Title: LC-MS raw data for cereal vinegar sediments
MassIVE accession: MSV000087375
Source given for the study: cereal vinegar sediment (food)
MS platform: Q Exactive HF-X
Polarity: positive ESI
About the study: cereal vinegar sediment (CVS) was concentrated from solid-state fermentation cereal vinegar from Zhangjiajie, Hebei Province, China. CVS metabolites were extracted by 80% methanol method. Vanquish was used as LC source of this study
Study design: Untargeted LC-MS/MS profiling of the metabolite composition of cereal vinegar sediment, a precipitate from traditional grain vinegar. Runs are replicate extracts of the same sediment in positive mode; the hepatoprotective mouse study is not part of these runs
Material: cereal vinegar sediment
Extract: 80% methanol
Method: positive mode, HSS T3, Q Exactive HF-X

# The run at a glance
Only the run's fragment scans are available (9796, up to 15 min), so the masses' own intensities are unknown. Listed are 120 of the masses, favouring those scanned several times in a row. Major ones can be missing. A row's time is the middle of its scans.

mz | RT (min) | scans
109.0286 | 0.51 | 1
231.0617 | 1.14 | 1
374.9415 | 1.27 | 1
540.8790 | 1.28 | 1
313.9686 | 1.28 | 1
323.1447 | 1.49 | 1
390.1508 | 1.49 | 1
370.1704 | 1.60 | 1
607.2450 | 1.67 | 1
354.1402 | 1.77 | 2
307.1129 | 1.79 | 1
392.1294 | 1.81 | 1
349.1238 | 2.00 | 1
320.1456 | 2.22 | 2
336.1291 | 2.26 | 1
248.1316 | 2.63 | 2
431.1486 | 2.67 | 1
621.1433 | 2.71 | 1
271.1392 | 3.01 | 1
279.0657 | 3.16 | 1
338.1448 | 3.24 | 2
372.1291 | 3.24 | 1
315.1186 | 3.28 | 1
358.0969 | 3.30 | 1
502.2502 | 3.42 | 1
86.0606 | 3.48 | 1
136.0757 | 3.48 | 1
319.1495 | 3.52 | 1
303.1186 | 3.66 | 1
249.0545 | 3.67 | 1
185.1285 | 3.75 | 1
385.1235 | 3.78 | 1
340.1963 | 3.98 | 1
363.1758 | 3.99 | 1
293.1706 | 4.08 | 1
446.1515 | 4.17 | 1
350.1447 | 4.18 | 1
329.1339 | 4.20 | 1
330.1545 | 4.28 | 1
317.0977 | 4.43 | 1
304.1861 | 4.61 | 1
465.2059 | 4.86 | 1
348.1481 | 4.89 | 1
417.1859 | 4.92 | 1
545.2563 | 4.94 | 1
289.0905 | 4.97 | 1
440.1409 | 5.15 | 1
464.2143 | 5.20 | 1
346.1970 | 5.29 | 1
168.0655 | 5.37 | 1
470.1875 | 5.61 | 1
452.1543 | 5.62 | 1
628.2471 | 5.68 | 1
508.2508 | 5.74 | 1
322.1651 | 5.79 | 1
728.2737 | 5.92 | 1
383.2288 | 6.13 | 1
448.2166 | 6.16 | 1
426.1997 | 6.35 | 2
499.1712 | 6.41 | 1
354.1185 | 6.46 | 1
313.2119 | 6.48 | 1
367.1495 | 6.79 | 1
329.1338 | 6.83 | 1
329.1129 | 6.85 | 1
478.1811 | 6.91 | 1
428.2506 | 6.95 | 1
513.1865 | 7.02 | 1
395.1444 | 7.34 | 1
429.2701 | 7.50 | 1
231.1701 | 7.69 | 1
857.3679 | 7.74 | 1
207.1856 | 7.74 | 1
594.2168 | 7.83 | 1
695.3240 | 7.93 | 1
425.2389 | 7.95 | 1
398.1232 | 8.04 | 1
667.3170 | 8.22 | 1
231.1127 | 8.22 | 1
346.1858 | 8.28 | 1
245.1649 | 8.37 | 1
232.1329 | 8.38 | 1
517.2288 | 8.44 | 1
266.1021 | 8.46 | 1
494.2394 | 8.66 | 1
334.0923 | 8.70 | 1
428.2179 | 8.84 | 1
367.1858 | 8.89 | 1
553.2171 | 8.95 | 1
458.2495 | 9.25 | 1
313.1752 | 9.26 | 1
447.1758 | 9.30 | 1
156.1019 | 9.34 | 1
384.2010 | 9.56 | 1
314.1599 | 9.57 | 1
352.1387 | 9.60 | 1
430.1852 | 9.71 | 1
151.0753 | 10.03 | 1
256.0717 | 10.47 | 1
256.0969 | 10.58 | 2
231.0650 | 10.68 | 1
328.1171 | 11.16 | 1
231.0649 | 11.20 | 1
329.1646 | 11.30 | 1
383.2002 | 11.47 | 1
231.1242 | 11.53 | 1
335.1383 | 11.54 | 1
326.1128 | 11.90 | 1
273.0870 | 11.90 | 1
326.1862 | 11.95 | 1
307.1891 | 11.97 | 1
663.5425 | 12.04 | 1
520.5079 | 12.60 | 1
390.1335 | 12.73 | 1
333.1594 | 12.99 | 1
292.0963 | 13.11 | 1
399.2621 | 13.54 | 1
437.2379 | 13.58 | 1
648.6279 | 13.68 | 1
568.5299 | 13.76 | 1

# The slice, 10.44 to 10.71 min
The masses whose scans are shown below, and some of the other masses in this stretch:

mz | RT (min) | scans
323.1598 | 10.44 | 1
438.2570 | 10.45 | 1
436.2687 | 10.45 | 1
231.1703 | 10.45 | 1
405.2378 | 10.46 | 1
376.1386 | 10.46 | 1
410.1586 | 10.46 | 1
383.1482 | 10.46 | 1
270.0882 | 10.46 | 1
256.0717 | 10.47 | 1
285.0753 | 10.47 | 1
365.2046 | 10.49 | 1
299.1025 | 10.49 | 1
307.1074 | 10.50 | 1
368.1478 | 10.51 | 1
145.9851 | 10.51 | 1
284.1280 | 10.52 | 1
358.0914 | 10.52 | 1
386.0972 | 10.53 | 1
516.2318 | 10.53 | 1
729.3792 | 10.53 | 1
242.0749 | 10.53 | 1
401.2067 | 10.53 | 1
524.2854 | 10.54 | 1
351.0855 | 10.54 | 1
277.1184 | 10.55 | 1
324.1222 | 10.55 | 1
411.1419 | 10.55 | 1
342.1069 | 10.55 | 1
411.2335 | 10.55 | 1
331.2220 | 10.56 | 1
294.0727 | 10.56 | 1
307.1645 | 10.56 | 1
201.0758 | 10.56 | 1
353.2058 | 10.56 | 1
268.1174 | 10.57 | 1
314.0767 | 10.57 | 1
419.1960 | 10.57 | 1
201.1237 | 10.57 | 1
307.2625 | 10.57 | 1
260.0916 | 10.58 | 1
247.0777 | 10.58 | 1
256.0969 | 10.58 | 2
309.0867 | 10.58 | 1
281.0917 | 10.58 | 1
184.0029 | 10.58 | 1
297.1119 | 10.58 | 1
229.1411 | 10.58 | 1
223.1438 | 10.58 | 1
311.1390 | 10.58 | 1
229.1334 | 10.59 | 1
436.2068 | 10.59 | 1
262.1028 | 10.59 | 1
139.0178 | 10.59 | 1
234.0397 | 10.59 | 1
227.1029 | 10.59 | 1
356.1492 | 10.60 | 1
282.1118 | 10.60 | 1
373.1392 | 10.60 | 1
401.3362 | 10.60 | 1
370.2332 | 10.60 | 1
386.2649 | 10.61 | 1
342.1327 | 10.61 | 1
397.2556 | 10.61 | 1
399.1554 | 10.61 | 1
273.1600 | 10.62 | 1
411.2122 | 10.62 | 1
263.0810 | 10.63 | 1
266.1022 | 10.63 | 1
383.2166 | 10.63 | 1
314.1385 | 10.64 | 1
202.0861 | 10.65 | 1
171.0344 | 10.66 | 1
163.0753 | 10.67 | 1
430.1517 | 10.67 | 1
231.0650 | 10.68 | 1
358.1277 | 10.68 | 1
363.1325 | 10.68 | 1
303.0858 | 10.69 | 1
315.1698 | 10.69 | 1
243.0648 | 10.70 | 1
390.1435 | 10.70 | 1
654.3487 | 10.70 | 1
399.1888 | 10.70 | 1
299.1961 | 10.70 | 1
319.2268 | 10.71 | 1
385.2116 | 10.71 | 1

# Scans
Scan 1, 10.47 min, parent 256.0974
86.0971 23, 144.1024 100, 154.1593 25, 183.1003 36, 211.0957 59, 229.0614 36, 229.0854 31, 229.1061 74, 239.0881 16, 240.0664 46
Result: Tentative composition C15H14NO3+. A better scan would help confirm this. Some main peaks are unassigned, so the spectrum may be mixed.

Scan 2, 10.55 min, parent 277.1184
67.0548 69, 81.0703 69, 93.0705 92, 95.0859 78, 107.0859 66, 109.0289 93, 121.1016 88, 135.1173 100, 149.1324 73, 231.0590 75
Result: Likely formula C14H16N2O4 ([M+H]+, ion C14H17N2O4+).

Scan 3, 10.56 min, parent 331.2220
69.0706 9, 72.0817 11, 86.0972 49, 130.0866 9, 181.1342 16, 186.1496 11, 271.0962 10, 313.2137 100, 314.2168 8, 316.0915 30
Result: Tentative composition C16H31N2O5+.

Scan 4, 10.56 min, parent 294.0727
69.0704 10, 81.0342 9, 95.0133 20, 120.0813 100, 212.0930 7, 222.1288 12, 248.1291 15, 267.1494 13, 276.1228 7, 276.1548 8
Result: Low-mass fragments fit 120.0813 C8H10N+, 95.0133 C5H3O2+, 81.0342 C5H5O+, 69.0704 C5H9+.

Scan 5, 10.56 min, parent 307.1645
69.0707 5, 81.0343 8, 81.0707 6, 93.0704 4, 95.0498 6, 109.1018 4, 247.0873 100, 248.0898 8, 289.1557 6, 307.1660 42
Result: Tentative composition C16H23N2O4+. This spectrum alone may not be enough to confirm it. Some main peaks are unassigned, so the spectrum may be mixed.

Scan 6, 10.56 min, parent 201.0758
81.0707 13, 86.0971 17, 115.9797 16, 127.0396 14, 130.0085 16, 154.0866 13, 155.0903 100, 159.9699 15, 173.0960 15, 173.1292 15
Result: Low-mass fragments fit 127.0396 C6H7O3+, 81.0707 C6H9+.

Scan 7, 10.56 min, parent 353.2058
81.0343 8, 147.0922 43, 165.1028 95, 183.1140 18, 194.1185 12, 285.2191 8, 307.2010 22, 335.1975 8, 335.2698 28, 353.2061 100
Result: Candidate ion formulas, none certain: C18H29N2O5+, score 0.36. Neutral losses: CH2O2 to 307.2010. Low-mass fragments fit 165.1028 C9H13N2O+, 147.0922 C9H11N2+, 81.0343 C5H5O+.

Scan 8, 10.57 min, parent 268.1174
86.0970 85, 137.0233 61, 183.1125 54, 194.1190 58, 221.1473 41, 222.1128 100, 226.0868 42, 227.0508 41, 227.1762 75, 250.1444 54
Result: Tentative composition C13H18NO5+.

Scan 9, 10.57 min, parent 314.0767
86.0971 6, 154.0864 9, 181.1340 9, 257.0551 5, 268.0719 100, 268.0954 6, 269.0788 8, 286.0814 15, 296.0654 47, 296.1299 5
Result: Neutral losses: CH2O2 to 268.0719. Low-mass fragments fit 86.0971 C5H12N+.

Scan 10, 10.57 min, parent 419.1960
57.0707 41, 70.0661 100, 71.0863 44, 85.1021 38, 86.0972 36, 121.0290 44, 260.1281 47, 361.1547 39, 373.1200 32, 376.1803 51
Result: Low-mass fragments fit 86.0972 C5H12N+, 85.1021 C6H13+, 71.0863 C5H11+, 70.0661 C4H8N+, 57.0707 C4H9+.

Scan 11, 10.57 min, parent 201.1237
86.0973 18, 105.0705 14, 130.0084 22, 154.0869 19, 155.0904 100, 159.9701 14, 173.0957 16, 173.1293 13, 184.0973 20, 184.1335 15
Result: Tentative composition C9H17N2O3+. Another ion of the same compound would help confirm this.

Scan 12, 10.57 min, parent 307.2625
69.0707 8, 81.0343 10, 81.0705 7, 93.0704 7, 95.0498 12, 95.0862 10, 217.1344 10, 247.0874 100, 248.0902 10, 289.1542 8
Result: Likely formula C20H34O2 ([M+H]+, ion C20H35O2+).

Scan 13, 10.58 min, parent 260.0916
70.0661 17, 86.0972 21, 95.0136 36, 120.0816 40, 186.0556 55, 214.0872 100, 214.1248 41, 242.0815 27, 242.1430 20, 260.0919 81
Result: [M+H]+ of C14H13NO4; a weak lead is 2-(furan-2-carbonylamino)-3-phenylpropanoic acid, O=C(NC(Cc1ccccc1)C(=O)O)c1ccco1 or something close to it.
Structure candidates for C14H13NO4 [M+H]+, most likely first:
  2-(furan-2-carbonylamino)-3-phenylpropanoic acid, O=C(NC(Cc1ccccc1)C(=O)O)c1ccco1 (23%)
  not listed (77%)

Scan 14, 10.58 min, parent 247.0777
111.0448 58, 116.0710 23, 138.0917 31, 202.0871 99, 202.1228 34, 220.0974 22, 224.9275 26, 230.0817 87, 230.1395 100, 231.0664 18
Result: Low-mass fragments fit 111.0448 C6H7O2+.

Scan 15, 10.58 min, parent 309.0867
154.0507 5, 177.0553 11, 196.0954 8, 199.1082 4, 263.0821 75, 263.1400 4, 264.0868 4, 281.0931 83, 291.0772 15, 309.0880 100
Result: Likely formula C17H12N2O4 ([M+H]+, ion C17H13N2O4+).
Structure candidates for C17H12N2O4 [M+H]+, most likely first:
  Flazin, O=C(O)c1cc2c([nH]c3ccccc32)c(-c2ccc(CO)o2)n1 (10%)
  not listed (90%)

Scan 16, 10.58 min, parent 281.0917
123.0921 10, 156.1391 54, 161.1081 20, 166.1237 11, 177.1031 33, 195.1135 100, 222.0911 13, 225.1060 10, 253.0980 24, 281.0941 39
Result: Tentative composition C16H13N2O3+. This spectrum alone may not be enough to confirm it.

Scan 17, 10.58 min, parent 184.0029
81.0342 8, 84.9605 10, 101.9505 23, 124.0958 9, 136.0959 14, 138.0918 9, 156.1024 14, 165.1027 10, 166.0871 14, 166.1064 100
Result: Unknown.

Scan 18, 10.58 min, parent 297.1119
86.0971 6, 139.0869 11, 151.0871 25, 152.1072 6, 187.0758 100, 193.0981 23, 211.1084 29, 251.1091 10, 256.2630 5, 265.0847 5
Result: Tentative composition C18H17O4+.

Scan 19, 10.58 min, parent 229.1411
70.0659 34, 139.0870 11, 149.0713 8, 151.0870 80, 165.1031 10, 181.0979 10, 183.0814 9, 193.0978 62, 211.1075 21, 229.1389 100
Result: Not annotated.

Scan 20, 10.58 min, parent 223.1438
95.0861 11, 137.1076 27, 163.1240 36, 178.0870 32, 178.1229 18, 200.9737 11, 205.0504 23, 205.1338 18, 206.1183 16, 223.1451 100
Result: Tentative composition C12H19N2O2+.

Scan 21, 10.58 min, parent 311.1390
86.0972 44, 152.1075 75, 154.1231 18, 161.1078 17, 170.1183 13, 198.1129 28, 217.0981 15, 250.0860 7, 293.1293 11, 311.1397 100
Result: Likely formula C18H18N2O3 ([M+H]+, ion C18H19N2O3+).

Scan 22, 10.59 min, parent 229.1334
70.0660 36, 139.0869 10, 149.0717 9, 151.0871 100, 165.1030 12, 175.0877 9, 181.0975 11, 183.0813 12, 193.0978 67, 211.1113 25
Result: Neutral losses: C6H6 to 151.0871. Low-mass fragments fit 165.1030 C9H13N2O+, 151.0871 C8H11N2O+, 139.0869 C7H11N2O+, 70.0660 C4H8N+.

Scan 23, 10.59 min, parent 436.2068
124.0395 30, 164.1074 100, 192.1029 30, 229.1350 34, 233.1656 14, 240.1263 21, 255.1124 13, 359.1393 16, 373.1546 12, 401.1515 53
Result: Low-mass fragments fit 164.1074 C10H14NO+, 124.0395 C6H6NO2+.

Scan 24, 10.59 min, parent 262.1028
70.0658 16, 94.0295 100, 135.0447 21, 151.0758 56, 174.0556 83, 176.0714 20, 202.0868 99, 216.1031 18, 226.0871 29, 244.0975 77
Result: Low-mass fragments fit 94.0295 C5H4NO+, 70.0658 C4H8N+.

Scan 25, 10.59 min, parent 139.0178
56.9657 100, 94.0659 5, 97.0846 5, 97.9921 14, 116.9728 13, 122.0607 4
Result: Likely calcium adduct ion: CaC4H7N2O+.

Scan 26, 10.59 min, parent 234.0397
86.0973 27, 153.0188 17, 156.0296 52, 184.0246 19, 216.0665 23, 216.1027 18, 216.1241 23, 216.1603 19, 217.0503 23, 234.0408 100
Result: Likely formula C11H7NO5 ([M+H]+, ion C11H8NO5+).

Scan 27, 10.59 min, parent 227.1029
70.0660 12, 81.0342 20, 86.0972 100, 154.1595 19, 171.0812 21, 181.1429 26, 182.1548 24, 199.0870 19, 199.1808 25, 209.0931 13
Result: Tentative composition C10H15N2O4+. This spectrum alone may not be enough to confirm it.
Structure candidates for C10H14N2O4 [M+H]+, most likely first:
  Cyclo(Pro-Glu), O=C(O)CCC1NC(=O)C2CCCN2C1=O (15%)
  not listed (85%)

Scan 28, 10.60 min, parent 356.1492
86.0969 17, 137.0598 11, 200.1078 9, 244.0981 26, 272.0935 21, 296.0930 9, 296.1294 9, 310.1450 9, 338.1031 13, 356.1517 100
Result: Likely formula C20H21NO5 ([M+H]+, ion C20H22NO5+).

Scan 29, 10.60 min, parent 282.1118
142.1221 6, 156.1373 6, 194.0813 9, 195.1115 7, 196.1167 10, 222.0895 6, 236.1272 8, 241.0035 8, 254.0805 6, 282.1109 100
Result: No confident match or formula.

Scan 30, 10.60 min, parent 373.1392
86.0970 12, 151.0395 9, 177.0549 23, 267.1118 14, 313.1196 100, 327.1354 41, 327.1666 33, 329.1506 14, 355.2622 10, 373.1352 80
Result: Neutral losses: CO2 to 329.1506, CH2O2 to 327.1354, C2H4O2 to 313.1196. Low-mass fragments fit 86.0970 C5H12N+.

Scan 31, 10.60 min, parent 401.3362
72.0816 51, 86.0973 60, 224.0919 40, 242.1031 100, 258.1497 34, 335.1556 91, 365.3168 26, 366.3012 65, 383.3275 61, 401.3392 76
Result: Likely formula C22H44N2O4 ([M+H]+, ion C22H45N2O4+).

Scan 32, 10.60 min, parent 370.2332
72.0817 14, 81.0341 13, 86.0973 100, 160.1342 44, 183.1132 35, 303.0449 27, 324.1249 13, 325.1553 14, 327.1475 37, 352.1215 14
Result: Tentative composition C18H32N3O5+.

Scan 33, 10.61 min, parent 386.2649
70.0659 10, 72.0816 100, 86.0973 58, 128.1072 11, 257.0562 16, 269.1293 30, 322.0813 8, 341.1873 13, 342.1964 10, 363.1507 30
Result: Likely formula C19H35N3O5 ([M+H]+, ion C19H36N3O5+).

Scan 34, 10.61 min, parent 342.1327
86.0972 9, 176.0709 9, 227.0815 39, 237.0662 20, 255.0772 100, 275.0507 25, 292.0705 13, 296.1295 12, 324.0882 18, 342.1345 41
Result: Neutral losses: CH2O2 to 296.1295. Low-mass fragments fit 86.0972 C5H12N+.

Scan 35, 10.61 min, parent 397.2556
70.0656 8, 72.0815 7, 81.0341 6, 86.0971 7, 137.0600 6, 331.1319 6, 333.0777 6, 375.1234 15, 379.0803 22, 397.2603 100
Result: Low-mass fragments fit 86.0971 C5H12N+, 81.0341 C5H5O+, 72.0815 C4H10N+, 70.0656 C4H8N+.

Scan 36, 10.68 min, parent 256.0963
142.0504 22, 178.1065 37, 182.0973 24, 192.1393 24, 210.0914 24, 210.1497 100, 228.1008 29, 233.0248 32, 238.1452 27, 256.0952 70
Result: Neutral losses: CH2O2 to 210.0914, C2H2O3 to 182.0973. Low-mass fragments fit 142.0504 C6H8NO3+.

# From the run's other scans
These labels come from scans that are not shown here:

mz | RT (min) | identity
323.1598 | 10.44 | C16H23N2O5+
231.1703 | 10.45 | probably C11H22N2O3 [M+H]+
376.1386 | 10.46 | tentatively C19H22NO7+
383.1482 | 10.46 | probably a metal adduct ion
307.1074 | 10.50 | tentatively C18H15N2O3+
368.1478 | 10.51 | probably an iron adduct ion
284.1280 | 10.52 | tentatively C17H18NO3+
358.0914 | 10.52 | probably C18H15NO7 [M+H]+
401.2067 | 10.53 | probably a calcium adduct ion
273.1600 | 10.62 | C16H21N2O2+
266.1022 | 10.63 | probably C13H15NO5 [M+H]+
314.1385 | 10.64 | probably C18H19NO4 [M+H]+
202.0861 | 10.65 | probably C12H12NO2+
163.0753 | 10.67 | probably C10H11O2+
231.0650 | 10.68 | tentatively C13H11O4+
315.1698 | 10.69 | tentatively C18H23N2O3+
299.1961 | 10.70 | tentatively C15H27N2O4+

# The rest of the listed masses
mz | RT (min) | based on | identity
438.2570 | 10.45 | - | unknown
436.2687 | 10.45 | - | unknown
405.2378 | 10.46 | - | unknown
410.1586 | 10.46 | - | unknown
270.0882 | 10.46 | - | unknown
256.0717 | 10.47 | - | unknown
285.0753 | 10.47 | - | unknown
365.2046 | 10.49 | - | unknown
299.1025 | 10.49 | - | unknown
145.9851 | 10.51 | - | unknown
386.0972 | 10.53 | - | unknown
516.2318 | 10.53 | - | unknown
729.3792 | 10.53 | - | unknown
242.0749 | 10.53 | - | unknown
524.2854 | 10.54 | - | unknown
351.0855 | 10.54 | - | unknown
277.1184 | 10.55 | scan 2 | probably C14H16N2O4 [M+H]+
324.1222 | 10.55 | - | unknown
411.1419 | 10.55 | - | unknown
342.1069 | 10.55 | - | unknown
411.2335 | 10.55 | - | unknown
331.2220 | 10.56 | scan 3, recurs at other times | tentatively C16H31N2O5+ (perhaps background, or a peak's tail)
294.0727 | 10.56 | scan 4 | unknown
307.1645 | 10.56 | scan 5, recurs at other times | tentatively C16H23N2O4+ (the spectrum may be mixed) (perhaps background, or a peak's tail)
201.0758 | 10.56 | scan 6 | unknown
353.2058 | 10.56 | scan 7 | unknown
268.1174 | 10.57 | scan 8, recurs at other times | tentatively C13H18NO5+ (perhaps background, or a peak's tail)
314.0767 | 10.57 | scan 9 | unknown
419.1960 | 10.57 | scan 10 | unknown
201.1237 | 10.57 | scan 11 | tentatively C9H17N2O3+
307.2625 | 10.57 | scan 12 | probably C20H34O2 [M+H]+
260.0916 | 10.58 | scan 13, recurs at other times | tentatively 2-(furan-2-carbonylamino)-3-phenylpropanoic acid or an isomer, C14H13NO4 [M+H]+ (perhaps background, or a peak's tail)
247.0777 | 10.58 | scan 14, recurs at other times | unknown (perhaps background, or a peak's tail)
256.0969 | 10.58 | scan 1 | tentatively C15H14NO3+ (the spectrum may be mixed)
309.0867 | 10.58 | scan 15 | probably C17H12N2O4 [M+H]+
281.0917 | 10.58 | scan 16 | tentatively C16H13N2O3+
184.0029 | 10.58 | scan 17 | unknown
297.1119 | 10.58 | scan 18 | tentatively C18H17O4+
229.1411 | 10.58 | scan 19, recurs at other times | unknown (perhaps background, or a peak's tail)
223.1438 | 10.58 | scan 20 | tentatively C12H19N2O2+
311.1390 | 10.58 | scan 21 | probably C18H18N2O3 [M+H]+
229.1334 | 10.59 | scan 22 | unknown
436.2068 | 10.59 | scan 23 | unknown
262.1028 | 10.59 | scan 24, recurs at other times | unknown (perhaps background, or a peak's tail)
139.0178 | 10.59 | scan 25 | probably a calcium adduct ion
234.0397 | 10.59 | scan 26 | probably C11H7NO5 [M+H]+
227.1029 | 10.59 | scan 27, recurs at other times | tentatively C10H15N2O4+ (perhaps background, or a peak's tail)
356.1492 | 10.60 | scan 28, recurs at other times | probably C20H21NO5 [M+H]+ (perhaps background, or a peak's tail)
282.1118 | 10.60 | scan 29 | unknown
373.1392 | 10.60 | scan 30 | unknown
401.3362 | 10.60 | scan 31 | probably C22H44N2O4 [M+H]+
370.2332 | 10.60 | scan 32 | tentatively C18H32N3O5+
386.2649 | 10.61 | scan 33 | probably C19H35N3O5 [M+H]+
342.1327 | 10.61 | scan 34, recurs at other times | unknown (perhaps background, or a peak's tail)
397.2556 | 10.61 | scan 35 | unknown
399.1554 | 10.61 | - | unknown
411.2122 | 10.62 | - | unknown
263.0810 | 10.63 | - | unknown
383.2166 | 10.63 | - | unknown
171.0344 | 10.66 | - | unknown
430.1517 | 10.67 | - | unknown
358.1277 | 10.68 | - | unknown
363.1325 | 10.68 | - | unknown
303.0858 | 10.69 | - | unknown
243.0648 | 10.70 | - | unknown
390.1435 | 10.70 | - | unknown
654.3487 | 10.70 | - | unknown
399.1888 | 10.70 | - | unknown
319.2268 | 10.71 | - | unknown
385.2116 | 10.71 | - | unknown